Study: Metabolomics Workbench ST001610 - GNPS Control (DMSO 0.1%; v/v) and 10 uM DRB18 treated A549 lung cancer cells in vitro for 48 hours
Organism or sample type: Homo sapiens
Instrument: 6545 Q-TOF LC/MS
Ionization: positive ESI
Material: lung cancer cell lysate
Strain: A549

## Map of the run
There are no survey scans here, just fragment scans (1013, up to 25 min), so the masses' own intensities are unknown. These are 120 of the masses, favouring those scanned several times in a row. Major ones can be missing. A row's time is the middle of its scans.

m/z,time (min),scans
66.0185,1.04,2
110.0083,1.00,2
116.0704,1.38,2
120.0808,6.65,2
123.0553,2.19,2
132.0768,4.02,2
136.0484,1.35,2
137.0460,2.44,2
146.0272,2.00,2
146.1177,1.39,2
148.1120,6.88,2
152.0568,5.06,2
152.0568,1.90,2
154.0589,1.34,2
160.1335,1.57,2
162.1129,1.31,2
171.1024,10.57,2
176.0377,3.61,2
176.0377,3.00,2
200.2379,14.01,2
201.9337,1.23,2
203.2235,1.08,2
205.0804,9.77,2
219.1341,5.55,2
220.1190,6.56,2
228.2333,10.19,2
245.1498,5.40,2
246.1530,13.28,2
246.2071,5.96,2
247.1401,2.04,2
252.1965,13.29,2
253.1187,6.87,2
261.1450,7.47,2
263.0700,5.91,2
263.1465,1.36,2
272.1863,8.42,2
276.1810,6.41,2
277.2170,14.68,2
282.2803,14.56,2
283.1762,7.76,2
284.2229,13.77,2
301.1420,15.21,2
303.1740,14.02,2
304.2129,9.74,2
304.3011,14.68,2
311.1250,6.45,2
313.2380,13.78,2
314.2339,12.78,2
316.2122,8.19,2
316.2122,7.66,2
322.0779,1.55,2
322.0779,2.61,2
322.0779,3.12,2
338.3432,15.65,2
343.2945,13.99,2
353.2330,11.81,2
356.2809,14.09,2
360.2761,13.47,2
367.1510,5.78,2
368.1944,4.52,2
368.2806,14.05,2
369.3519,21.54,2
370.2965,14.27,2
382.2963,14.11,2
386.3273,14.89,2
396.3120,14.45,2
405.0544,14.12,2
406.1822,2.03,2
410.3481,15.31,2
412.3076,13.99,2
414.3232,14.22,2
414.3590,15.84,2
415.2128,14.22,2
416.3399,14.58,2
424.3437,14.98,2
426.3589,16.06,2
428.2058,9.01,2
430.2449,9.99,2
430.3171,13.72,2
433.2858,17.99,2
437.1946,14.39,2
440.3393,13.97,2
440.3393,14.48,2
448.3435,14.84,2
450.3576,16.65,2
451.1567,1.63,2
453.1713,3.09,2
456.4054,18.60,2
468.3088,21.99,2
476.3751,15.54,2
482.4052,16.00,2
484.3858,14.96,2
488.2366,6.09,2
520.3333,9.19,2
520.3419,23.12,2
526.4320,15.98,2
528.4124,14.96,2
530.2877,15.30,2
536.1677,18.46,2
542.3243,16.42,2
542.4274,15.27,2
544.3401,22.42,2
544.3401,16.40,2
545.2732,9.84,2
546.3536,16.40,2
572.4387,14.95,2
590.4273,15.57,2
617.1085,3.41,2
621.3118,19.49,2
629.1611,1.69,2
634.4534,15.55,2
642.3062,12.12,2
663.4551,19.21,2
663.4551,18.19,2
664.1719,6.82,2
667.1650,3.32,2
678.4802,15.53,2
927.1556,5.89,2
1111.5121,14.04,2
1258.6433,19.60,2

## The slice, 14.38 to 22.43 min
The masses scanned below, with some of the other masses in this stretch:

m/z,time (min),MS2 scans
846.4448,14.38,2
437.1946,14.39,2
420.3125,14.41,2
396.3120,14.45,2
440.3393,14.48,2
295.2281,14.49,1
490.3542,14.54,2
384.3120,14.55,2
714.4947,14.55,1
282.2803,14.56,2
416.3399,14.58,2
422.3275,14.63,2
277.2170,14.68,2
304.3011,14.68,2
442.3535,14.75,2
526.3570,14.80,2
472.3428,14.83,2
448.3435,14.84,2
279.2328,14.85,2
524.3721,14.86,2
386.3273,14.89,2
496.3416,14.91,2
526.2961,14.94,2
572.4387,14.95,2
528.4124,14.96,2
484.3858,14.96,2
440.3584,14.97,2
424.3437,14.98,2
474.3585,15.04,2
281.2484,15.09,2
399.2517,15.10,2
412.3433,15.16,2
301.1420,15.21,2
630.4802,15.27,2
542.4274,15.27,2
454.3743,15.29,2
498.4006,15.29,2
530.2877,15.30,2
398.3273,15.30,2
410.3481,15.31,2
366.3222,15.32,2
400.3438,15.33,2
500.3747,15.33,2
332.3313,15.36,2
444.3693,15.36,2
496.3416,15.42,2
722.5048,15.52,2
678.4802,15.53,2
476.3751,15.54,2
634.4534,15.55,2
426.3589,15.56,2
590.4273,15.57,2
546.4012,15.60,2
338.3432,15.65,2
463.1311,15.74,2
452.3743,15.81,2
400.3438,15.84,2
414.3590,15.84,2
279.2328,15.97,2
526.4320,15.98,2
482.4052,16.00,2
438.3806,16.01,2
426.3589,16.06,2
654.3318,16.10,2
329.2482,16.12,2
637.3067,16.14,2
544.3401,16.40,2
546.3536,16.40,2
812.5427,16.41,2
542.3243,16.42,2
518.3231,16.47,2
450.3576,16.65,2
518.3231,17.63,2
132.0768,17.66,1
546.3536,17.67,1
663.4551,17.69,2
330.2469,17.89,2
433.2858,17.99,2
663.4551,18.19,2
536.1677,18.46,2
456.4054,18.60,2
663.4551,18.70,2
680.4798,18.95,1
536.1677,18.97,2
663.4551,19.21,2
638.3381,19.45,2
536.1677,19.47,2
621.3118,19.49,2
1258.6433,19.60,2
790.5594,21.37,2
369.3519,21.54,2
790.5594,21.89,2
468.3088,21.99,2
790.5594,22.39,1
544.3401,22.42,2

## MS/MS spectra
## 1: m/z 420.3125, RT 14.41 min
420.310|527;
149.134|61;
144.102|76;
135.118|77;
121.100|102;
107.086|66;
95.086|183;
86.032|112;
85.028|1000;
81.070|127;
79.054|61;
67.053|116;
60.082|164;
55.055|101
Ion formula C25H42NO4+; adduct and structure open. Class: Fatty Acyls.
Annotated peaks: 420.310 C25H42NO4+ precursor; 144.102 C7H14NO2+; 121.100 C9H13+; 107.086 C8H11+; 95.086 C7H11+; 85.028 C4H5O2+; 81.070 C6H9+; 79.054 C6H7+; 67.053 C5H7+; 55.055 C4H7+

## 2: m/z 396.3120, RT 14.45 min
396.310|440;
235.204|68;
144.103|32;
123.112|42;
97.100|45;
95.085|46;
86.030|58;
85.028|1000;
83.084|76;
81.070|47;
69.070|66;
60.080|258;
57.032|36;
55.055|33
Ion formula C23H42NO4+; adduct and structure open. Class: Fatty Acyls.
Annotated peaks: 396.310 C23H42NO4+ precursor; 97.100 C7H13+; 95.085 C7H11+; 85.028 C4H5O2+; 81.070 C6H9+; 69.070 C5H9+; 60.080 C3H10N+

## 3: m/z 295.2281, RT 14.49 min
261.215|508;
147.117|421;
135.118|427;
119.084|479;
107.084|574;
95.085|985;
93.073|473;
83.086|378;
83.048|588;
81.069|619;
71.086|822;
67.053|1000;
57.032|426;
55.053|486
Ion formula C18H31O3+; adduct and structure open. Another ion of the same compound would help confirm this.

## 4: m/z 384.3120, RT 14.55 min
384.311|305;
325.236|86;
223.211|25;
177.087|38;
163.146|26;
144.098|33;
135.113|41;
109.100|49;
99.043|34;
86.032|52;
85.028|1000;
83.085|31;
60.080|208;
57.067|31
CAR 15:1, C22H41NO4, [M+H]+; acylcarnitine by its class-specific fragments.
Annotated peaks: 384.311 C22H42NO4+ precursor; 325.236 C19H33O4+ (C3H9N lost); 85.028 C4H5O2+; 60.080 C3H10N+

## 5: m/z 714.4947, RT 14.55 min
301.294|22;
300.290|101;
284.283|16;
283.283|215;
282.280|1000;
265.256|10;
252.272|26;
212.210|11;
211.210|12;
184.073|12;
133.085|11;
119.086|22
Formula candidates: C42H68NO8+ 0.26.

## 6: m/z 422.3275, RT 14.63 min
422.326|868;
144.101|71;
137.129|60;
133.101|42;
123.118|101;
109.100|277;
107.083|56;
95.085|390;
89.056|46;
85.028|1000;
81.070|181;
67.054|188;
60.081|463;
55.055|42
Ion formula C25H44NO4+; adduct and structure open. Class: Fatty Acyls.
Annotated peaks: 422.326 C25H44NO4+ precursor; 144.101 C7H14NO2+; 133.101 C10H13+; 109.100 C8H13+; 95.085 C7H11+; 85.028 C4H5O2+; 81.070 C6H9+; 67.054 C5H7+; 60.081 C3H10N+; 55.055 C4H7+

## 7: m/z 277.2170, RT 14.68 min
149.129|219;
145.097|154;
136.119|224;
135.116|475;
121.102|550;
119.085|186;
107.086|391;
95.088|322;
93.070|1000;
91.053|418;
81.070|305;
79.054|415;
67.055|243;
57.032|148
Ion formula C18H29O2+; adduct and structure open. Class: Fatty Acyls.
Annotated peaks: 135.116 C10H15+; 121.102 C9H13+; 119.085 C9H11+; 107.086 C8H11+; 93.070 C7H9+; 81.070 C6H9+; 79.054 C6H7+; 67.055 C5H7+

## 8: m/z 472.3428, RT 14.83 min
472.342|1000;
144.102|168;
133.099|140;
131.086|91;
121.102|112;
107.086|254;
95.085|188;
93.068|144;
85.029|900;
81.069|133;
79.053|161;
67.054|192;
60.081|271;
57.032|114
Ion formula C29H46NO4+; adduct and structure open. Class: Fatty Acyls.
Annotated peaks: 472.342 C29H46NO4+ precursor; 144.102 C7H14NO2+; 131.086 C10H11+; 121.102 C9H13+; 107.086 C8H11+; 95.085 C7H11+; 85.029 C4H5O2+; 81.069 C6H9+; 79.053 C6H7+; 67.054 C5H7+; 60.081 C3H10N+

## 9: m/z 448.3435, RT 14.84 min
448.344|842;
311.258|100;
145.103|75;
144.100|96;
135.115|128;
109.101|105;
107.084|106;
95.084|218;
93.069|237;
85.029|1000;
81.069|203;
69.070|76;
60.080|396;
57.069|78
Ion formula C27H46NO4+; adduct and structure open. Class: Fatty Acyls.
Annotated peaks: 448.344 C27H46NO4+ precursor; 311.258 C19H35O3+; 109.101 C8H13+; 93.069 C7H9+; 85.029 C4H5O2+; 81.069 C6H9+; 69.070 C5H9+; 60.080 C3H10N+

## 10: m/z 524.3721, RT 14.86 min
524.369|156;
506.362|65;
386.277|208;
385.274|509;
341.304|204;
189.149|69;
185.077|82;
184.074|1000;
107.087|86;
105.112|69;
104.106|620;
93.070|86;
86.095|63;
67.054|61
Fragments are those of a lysophosphatidylcholine. Mass fits LPC 18:0, C26H54NO7P, as [M+H]+. Branching and the place of the chain on the backbone are not determined.
Annotated peaks: 524.369 C26H55NO7P+ precursor; 506.362 C26H53NO6P+ (H2O lost); 341.304 C21H41O3+; 189.149 C10H21O3+; 184.074 C5H15NO4P+; 104.106 C5H14NO+; 93.070 C7H9+; 67.054 C5H7+

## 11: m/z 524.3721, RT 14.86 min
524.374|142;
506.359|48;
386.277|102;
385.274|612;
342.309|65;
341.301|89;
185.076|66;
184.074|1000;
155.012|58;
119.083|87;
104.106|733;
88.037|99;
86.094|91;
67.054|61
Level 3: LPC 18:0 | C26H54NO7P | [M+H]+.
Annotated peaks: 524.374 C26H55NO7P+ precursor; 506.359 C26H53NO6P+ (H2O lost); 184.074 C5H15NO4P+; 104.106 C5H14NO+; 67.054 C5H7+

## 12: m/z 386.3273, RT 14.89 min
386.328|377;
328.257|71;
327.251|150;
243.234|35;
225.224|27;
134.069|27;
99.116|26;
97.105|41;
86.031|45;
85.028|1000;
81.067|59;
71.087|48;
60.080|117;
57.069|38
Fragments are those of a acylcarnitine. Mass fits CAR 15:0, C22H43NO4, as [M+H]+. The spectrum gives chain length, not branching or attachment site.
Annotated peaks: 386.328 C22H44NO4+ precursor; 327.251 C19H35O4+ (C3H9N lost); 85.028 C4H5O2+; 60.080 C3H10N+

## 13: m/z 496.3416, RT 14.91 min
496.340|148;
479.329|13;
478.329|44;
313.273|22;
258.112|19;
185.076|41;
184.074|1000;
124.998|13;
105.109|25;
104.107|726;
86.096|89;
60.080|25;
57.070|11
[M+H]+ of LPC 16:0, C24H50NO7P (rule-based lipid annotation).
Annotated peaks: 496.340 C24H51NO7P+ precursor; 478.329 C24H49NO6P+ (H2O lost); 184.074 C5H15NO4P+; 104.107 C5H14NO+; 86.096 C5H12N+

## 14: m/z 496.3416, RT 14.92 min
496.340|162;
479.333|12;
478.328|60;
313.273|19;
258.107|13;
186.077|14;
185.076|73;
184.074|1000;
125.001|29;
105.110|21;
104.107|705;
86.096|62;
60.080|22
Fragments are those of a lysophosphatidylcholine. Mass fits LPC 16:0, C24H50NO7P, as [M+H]+.
Annotated peaks: 496.340 C24H51NO7P+ precursor; 478.328 C24H49NO6P+ (H2O lost); 184.074 C5H15NO4P+; 104.107 C5H14NO+; 86.096 C5H12N+

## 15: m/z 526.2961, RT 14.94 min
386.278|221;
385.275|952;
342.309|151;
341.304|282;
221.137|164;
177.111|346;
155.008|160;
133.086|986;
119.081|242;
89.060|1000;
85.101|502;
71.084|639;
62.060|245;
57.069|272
[M+H]+ of LPE 22:6, C27H44NO7P (rule-based lipid annotation).
Annotated peaks: 385.275 C25H37O3+; 341.304 C21H41O3+; 85.101 C6H13+; 62.060 C2H8NO+; 57.069 C4H9+

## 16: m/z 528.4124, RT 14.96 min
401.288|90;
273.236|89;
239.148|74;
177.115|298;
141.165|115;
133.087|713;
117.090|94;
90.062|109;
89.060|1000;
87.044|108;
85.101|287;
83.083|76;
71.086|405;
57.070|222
Ion formula C26H58NO9+; adduct and structure open. Class: Organooxygen compounds.
Annotated peaks: 239.148 C10H23O6+; 177.115 C11H15NO+•; 141.165 C10H21+; 89.060 C4H9O2+; 87.044 C4H7O2+; 85.101 C6H13+; 71.086 C5H11+; 57.070 C4H9+

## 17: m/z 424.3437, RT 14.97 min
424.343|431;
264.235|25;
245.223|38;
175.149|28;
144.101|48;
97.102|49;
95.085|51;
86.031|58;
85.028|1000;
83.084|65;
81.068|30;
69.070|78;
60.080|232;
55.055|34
Ion formula C25H46NO4+; adduct and structure open. Class: Fatty Acyls.
Annotated peaks: 424.343 C25H46NO4+ precursor; 144.101 C7H14NO2+; 95.085 C7H11+; 85.028 C4H5O2+; 69.070 C5H9+; 60.080 C3H10N+

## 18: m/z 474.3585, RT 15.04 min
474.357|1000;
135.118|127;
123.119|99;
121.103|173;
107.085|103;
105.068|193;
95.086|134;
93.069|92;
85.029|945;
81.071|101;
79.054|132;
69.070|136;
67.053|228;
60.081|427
Ion formula C29H48NO4+; adduct and structure open. Class: Fatty Acyls.
Annotated peaks: 474.357 C29H48NO4+ precursor; 107.085 C8H11+; 93.069 C7H9+; 85.029 C4H5O2+; 81.071 C6H9+; 79.054 C6H7+; 69.070 C5H9+; 67.053 C5H7+; 60.081 C3H10N+

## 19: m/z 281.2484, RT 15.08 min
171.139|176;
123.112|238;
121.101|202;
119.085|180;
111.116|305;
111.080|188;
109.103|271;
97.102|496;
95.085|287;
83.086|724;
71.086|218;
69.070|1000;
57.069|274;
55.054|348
Ion formula C18H33O2+; adduct and structure open. Class: Fatty Acyls.
Annotated peaks: 171.139 C10H19O2+; 121.101 C9H13+; 119.085 C9H11+; 111.116 C8H15+; 111.080 C7H11O+; 97.102 C7H13+; 95.085 C7H11+; 83.086 C6H11+; 71.086 C5H11+; 69.070 C5H9+; 57.069 C4H9+; 55.054 C4H7+

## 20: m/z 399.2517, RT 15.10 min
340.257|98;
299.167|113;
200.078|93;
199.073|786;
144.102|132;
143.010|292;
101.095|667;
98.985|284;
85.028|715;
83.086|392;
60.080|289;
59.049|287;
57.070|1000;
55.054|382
Tri(butoxyethyl)phosphate, CCCCOCCOP(=O)(OCCOCCCC)OCCOCCCC; C18H39O7P, [M+H]+. No standard was run. Class: Organic phosphoric acids and derivatives.
Structure candidates for C18H39O7P [M+H]+, most likely first: Tri(butoxyethyl)phosphate, CCCCOCCOP(=O)(OCCOCCCC)OCCOCCCC: 91%; not listed: 9%
Annotated peaks: 199.073 C6H16O5P+; 143.010 C2H8O5P+; 101.095 C6H13O+ (*CCOCCCC); 98.985 H4O4P+; 85.028 C4H5O2+; 83.086 C6H11+; 59.049 C3H7O+; 57.070 C4H9+ (*CCCC); 55.054 C4H7+

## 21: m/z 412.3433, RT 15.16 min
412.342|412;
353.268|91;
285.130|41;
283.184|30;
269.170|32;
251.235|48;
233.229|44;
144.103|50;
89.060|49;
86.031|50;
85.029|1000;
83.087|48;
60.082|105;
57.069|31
[M+H]+ of CAR 17:1, C24H45NO4 (rule-based lipid annotation). Double-bond position and branching are not determined.
Annotated peaks: 412.342 C24H46NO4+ precursor; 353.268 C21H37O4+ (C3H9N lost); 144.103 C7H14NO2+; 85.029 C4H5O2+; 60.082 C3H10N+

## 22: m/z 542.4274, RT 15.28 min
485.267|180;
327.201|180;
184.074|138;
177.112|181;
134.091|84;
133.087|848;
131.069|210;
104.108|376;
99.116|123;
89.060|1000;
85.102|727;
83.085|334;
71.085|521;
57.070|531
Ion C27H60NO9+, likely [M+NH4]+ of C27H56O9; structure open. Class: Organooxygen compounds.
Annotated peaks: 327.201 C14H31O8+; 177.112 C8H17O4+; 99.116 C7H15+; 89.060 C4H9O2+; 85.102 C6H13+; 83.085 C6H11+; 71.085 C5H11+; 57.070 C4H9+

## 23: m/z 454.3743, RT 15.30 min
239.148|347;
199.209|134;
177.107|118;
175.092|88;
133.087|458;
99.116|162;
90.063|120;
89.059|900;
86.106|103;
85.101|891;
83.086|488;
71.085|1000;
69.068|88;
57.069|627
Ion C23H52NO7+, likely [M+NH4]+ of C23H48O7; structure open. Class: Organooxygen compounds.
Structure candidates for C23H48O7 [M+NH4]+, most likely first: CCCCCCCCCCOCC(C)OCCOCCOCCOCCOCCO (in silico): 17%; not listed: 83%
Annotated peaks: 239.148 C10H23O6+; 99.116 C7H15+; 89.059 C4H9O2+; 85.101 C6H13+; 83.086 C6H11+; 71.085 C5H11+; 57.069 C4H9+

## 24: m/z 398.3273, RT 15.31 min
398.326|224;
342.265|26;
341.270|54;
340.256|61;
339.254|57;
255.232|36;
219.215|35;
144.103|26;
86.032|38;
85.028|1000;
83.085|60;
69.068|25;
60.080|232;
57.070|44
acylcarnitine; CAR 16:1; C23H43NO4; [M+H]+.
Annotated peaks: 398.326 C23H44NO4+ precursor; 339.254 C20H35O4+ (C3H9N lost); 85.028 C4H5O2+; 83.085 C6H11+; 60.080 C3H10N+; 57.070 C4H9+

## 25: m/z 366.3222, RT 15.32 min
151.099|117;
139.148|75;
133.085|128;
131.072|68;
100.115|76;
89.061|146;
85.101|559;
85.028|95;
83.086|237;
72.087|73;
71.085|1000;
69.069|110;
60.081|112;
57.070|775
Ion C19H44NO5+, likely [M+NH4]+ of C19H40O5; structure open. Class: Organooxygen compounds.
Structure candidates for C19H40O5 [M+NH4]+, most likely first: 2-[2-[2-(2-undecoxyethoxy)ethoxy]ethoxy]ethanol, CCCCCCCCCCCOCCOCCOCCOCCO: 11%; CCCCCCCCCCOCC(C)OCCOCCOCCO (in silico): 6%; 2-[2-[2-[2-(3-methyldecoxy)ethoxy]ethoxy]ethoxy]ethanol, CCCCCCCC(C)CCOCCOCCOCCOCCO: 5%; 2-[2-[2-[2-(4-methyldecoxy)ethoxy]ethoxy]ethoxy]ethanol, CCCCCCC(C)CCCOCCOCCOCCOCCO: 4%; not listed: 74%
Annotated peaks: 139.148 C10H19+; 85.101 C6H13+; 85.028 C4H5O2+; 83.086 C6H11+; 71.085 C5H11+; 57.070 C4H9+

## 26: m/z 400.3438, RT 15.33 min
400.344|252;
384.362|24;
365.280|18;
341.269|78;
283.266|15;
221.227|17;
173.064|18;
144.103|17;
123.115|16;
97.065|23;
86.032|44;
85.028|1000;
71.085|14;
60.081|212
Ion formula C23H46NO4+; adduct and structure open. Class: Fatty Acyls.
Annotated peaks: 400.344 C23H46NO4+ precursor; 341.269 C20H37O4+ (C3H9N lost); 85.028 C4H5O2+; 60.081 C3H10N+

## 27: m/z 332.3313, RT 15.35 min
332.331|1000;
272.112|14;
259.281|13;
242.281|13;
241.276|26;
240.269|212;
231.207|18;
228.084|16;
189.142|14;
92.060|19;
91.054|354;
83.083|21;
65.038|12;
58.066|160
[M]+ of C23H42N: Benzyl-dimethyl-tetradecylammonium, CCCCCCCCCCCCCC[N+](C)(C)Cc1ccccc1, or an isomer much like it. Class: Benzene and substituted derivatives.
Annotated peaks: 332.331 C23H42N+ precursor; 240.269 C16H34N+ (C7H8 lost); 91.054 C7H7+; 58.066 C3H8N+

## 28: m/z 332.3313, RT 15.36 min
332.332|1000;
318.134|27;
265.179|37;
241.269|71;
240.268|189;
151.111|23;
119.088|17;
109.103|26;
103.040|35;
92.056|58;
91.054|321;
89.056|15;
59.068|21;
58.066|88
[M]+ of C23H42N; a weak lead is Benzyl-dimethyl-tetradecylammonium, CCCCCCCCCCCCCC[N+](C)(C)Cc1ccccc1 or something close to it. The call may need more than this one scan.
Annotated peaks: 332.332 C23H42N+ precursor; 240.268 C16H34N+ (C7H8 lost); 91.054 C7H7+

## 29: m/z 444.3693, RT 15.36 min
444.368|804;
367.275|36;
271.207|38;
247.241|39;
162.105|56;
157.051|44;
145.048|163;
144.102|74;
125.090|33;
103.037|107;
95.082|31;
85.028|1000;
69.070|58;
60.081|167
CAR 18:0;O, C25H49NO5, [M+H]+; acylcarnitine by its class-specific fragments.
Annotated peaks: 444.368 C25H50NO5+ precursor; 145.048 C6H9O4+; 144.102 C7H14NO2+; 85.028 C4H5O2+; 69.070 C5H9+; 60.081 C3H10N+

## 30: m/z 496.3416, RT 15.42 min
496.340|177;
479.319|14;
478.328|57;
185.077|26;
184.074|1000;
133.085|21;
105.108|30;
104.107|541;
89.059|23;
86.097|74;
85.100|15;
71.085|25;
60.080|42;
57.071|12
Fragments are those of a lysophosphatidylcholine. Mass fits LPC 16:0, C24H50NO7P, as [M+H]+. The spectrum gives chain length, not branching or attachment site.
Annotated peaks: 496.340 C24H51NO7P+ precursor; 478.328 C24H49NO6P+ (H2O lost); 184.074 C5H15NO4P+; 104.107 C5H14NO+; 86.097 C5H12N+; 60.080 C3H10N+

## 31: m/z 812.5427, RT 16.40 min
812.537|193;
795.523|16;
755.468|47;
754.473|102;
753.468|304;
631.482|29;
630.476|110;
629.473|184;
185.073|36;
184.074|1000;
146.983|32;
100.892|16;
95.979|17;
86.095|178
Tentative composition C42H80NNaO10P+. Class: Glycerophospholipids.
Annotated peaks: 812.537 C42H80NNaO10P+ precursor; 753.468 C39H71NaO10P+ (C3H9N lost); 86.095 C5H12N+

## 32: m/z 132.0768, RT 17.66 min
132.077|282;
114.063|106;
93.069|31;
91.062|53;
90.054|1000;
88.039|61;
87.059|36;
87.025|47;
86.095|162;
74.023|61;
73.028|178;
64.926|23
[M+H]+ of C4H9N3O2, probably Creatine, CN(CC(=O)O)C(=N)N. Class: Carboxylic acids and derivatives.
Structure candidates for C4H9N3O2 [M+H]+, most likely first: Creatine, CN(CC(=O)O)C(=N)N: 86%; not listed: 14%
Annotated peaks: 132.077 C4H10N3O2+ precursor; 90.054 C3H8NO2+ (CH2N2 lost); 88.039 C3H6NO2+ (CH4N2 lost); 74.023 C2H4NO2+ (C2H6N2 lost); 73.028 C3H5O2+ (CH5N3 lost)

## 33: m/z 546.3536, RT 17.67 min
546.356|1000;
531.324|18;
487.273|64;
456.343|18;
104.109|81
Tentatively the lipid LPC 18:0 (C26H54NO7P, [M+Na]+).

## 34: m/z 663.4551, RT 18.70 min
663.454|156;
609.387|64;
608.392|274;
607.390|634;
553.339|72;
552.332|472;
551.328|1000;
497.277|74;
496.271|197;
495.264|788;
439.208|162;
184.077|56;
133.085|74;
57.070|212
Likely Tris(2,4-di-tert-butylphenyl)phosphate, CC(C)(C)c1ccc(OP(=O)(Oc2ccc(C(C)(C)C)cc2C(C)(C)C)Oc2ccc(C(C)(C)C)cc2C(C)(C)C)c(C(C)(C)C)c1 or a close isomer (C42H63O4P, [M+H]+). Class: Organic phosphoric acids and derivatives.
Structure candidates for C42H63O4P [M+H]+, most likely first: Tris(2,4-di-tert-butylphenyl)phosphate, CC(C)(C)c1ccc(OP(=O)(Oc2ccc(C(C)(C)C)cc2C(C)(C)C)Oc2ccc(C(C)(C)C)cc2C(C)(C)C)c(C(C)(C)C)c1: 40%; not listed: 60%
Annotated peaks: 663.454 C42H64O4P+ precursor; 607.390 C38H56O4P+ (C4H8 lost); 551.328 C34H48O4P+; 496.271 C30H41O4P+•; 495.264 C30H40O4P+; 57.070 C4H9+

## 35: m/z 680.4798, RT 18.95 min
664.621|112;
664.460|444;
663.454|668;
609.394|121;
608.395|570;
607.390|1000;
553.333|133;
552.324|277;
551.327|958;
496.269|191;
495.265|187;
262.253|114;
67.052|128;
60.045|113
Precursor loses NH3 to 663.454. Low-mass fragments fit 60.045 C2H6NO+. Formula candidates: C44H62N3O3+ 0.20.

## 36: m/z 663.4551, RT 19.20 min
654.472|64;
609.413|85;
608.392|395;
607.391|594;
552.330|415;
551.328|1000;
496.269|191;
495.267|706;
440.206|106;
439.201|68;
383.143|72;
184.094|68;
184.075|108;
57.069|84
Likely Tris(2,4-di-tert-butylphenyl)phosphate, CC(C)(C)c1ccc(OP(=O)(Oc2ccc(C(C)(C)C)cc2C(C)(C)C)Oc2ccc(C(C)(C)C)cc2C(C)(C)C)c(C(C)(C)C)c1 or a close isomer (C42H63O4P, [M+H]+). Class: Organic phosphoric acids and derivatives.
Structure candidates for C42H63O4P [M+H]+, most likely first: Tris(2,4-di-tert-butylphenyl)phosphate, CC(C)(C)c1ccc(OP(=O)(Oc2ccc(C(C)(C)C)cc2C(C)(C)C)Oc2ccc(C(C)(C)C)cc2C(C)(C)C)c(C(C)(C)C)c1: 40%; not listed: 60%
Annotated peaks: 607.391 C38H56O4P+ (C4H8 lost); 551.328 C34H48O4P+; 495.267 C30H40O4P+; 439.201 C26H32O4P+; 57.069 C4H9+

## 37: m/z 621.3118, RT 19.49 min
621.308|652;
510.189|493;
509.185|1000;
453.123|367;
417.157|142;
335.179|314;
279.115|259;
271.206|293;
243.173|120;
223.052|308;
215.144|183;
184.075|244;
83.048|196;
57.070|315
Ion C33H51O7P2+, likely [M+H]+ of C33H50O7P2; structure open. This scan alone may not settle the call.
Structure candidates for C33H50O7P2 [M+H]+, most likely first: CC(C)(C)c1ccc(OP2OCC3(CO2)COP(=O)(Oc2ccc(C(C)(C)C)cc2C(C)(C)C)OC3)c(C(C)(C)C)c1: 10%; CC(C)(C)c1ccc(OP2(=O)CC3(CO2)COP(=O)(Oc2ccc(C(C)(C)C)cc2C(C)(C)C)OC3)c(C(C)(C)C)c1 (in silico): 3%; not listed: 87%
Annotated peaks: 621.308 C33H51O7P2+ precursor; 509.185 C25H35O7P2+; 453.123 C21H27O7P2+; 417.157 C19H31O6P2+; 335.179 C26H23+; 271.206 C19H27O+; 243.173 C17H23O+; 223.052 C11H12O3P+; 215.144 C15H19O+; 57.070 C4H9+

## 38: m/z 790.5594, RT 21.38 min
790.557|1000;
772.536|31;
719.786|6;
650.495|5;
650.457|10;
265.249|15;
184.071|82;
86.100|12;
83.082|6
Ion formula C42H81NO10P+; adduct and structure open.

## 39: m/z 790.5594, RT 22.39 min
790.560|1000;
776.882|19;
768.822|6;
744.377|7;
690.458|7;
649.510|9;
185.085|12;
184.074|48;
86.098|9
Likely the lipid PC 34:2;O2 (C42H80NO10P, [M+H]+).

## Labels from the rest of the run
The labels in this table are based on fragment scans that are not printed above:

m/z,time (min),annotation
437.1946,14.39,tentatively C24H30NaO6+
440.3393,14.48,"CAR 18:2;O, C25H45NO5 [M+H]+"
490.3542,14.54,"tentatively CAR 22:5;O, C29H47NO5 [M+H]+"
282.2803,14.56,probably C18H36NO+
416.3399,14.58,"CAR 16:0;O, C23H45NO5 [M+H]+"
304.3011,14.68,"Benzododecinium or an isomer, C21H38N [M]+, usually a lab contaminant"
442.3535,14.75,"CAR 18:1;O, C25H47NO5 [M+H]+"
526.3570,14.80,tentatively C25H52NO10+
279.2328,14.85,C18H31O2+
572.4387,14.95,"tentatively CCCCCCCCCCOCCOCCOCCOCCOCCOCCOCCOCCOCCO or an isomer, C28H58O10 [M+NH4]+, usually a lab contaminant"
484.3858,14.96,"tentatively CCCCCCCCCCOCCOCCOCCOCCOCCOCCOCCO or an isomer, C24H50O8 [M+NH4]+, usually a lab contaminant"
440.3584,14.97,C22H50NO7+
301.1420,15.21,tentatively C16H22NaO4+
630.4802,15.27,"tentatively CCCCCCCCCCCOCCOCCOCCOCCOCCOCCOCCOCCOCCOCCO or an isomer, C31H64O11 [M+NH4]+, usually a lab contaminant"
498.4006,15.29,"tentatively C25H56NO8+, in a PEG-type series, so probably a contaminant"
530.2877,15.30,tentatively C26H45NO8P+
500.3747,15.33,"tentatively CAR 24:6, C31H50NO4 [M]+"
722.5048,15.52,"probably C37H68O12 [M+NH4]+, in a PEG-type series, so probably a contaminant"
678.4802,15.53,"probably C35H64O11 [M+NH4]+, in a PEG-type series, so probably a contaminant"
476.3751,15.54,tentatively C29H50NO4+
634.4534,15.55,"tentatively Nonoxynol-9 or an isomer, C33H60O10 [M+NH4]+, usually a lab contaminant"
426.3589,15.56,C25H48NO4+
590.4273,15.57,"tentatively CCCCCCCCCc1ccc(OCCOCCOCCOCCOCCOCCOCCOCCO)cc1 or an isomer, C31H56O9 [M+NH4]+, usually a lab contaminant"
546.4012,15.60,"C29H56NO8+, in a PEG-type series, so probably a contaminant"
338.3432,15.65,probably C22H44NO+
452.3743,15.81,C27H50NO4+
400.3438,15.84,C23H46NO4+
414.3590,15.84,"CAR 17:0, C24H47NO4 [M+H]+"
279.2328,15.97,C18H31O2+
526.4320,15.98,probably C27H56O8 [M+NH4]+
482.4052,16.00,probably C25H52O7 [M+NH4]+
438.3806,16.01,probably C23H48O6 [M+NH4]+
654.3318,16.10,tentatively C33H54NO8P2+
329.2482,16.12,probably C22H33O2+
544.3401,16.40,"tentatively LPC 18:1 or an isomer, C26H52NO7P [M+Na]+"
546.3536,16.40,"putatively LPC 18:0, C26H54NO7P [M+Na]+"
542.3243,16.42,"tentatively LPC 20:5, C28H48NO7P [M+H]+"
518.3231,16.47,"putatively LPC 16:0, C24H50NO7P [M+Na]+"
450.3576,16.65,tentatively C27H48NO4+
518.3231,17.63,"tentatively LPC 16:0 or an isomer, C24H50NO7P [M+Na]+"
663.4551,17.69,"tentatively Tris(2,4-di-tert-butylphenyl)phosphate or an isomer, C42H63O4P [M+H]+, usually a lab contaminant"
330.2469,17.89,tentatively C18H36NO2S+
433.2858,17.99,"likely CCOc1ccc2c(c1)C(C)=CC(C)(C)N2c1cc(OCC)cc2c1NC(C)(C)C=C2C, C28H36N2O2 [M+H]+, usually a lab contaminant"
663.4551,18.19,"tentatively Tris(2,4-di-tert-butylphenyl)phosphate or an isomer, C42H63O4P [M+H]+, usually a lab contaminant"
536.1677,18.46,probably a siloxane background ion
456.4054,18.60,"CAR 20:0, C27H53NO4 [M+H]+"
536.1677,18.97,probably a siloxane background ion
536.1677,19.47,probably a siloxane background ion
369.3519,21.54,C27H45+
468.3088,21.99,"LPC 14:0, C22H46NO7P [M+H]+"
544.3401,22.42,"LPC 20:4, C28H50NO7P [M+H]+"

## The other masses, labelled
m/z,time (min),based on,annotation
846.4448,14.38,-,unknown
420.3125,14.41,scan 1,C25H42NO4+
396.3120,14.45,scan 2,C23H42NO4+
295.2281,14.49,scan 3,probably C18H31O3+
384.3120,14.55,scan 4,"CAR 15:1, C22H41NO4 [M+H]+"
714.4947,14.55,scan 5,unknown
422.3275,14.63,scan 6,C25H44NO4+
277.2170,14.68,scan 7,C18H29O2+
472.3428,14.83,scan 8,C29H46NO4+
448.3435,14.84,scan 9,C27H46NO4+
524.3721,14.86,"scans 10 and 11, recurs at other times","LPC 18:0, C26H54NO7P [M+H]+ (perhaps background, or a peak's tail)"
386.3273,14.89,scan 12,"CAR 15:0, C22H43NO4 [M+H]+"
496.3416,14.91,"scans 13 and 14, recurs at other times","LPC 16:0, C24H50NO7P [M+H]+ (perhaps background, or a peak's tail)"
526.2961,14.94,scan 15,"LPE 22:6, C27H44NO7P [M+H]+"
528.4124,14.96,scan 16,C26H58NO9+
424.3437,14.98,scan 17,C25H46NO4+
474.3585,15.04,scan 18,C29H48NO4+
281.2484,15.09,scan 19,C18H33O2+
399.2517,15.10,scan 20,"Tri(butoxyethyl)phosphate, C18H39O7P [M+H]+, usually a lab contaminant"
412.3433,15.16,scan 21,"CAR 17:1, C24H45NO4 [M+H]+"
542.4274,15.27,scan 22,"probably C27H56O9 [M+NH4]+, in a PEG-type series, so probably a contaminant"
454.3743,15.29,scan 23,"probably C23H48O7 [M+NH4]+, in a PEG-type series, so probably a contaminant"
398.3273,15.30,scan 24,"CAR 16:1, C23H43NO4 [M+H]+"
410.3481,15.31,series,"probably an ethoxylated polymer, in a series 44.026 Da apart in neutral mass"
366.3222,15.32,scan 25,"probably C19H40O5 [M+NH4]+, in a PEG-type series, so probably a contaminant"
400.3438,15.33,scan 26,C23H46NO4+
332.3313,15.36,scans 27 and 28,"Benzyl-dimethyl-tetradecylammonium or an isomer, C23H42N [M]+, usually a lab contaminant"
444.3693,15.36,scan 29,"CAR 18:0;O, C25H49NO5 [M+H]+"
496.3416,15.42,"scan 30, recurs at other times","LPC 16:0, C24H50NO7P [M+H]+ (perhaps background, or a peak's tail)"
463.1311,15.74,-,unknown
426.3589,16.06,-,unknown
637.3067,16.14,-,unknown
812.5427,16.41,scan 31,tentatively C42H80NNaO10P+
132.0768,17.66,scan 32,"likely Creatine, C4H9N3O2 [M+H]+"
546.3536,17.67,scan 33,"tentatively LPC 18:0, C26H54NO7P [M+Na]+"
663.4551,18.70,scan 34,"likely Tris(2,4-di-tert-butylphenyl)phosphate or an isomer, C42H63O4P [M+H]+, usually a lab contaminant"
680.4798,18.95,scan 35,unknown
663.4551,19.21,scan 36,"likely Tris(2,4-di-tert-butylphenyl)phosphate or an isomer, C42H63O4P [M+H]+, usually a lab contaminant"
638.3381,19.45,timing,probably [M+NH4]+ of the molecule that gives 621.3118 (C33H50O7P2)
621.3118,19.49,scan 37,probably C33H50O7P2 [M+H]+
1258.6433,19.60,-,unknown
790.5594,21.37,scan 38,probably C42H81NO10P+
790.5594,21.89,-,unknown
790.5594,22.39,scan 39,"likely PC 34:2;O2, C42H80NO10P [M+H]+"

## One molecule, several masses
- At 19.49 min, 2 masses probably come from one molecule, C33H50O7P2: 621.3118 [M+H]+ and 638.3381 [M+NH4]+.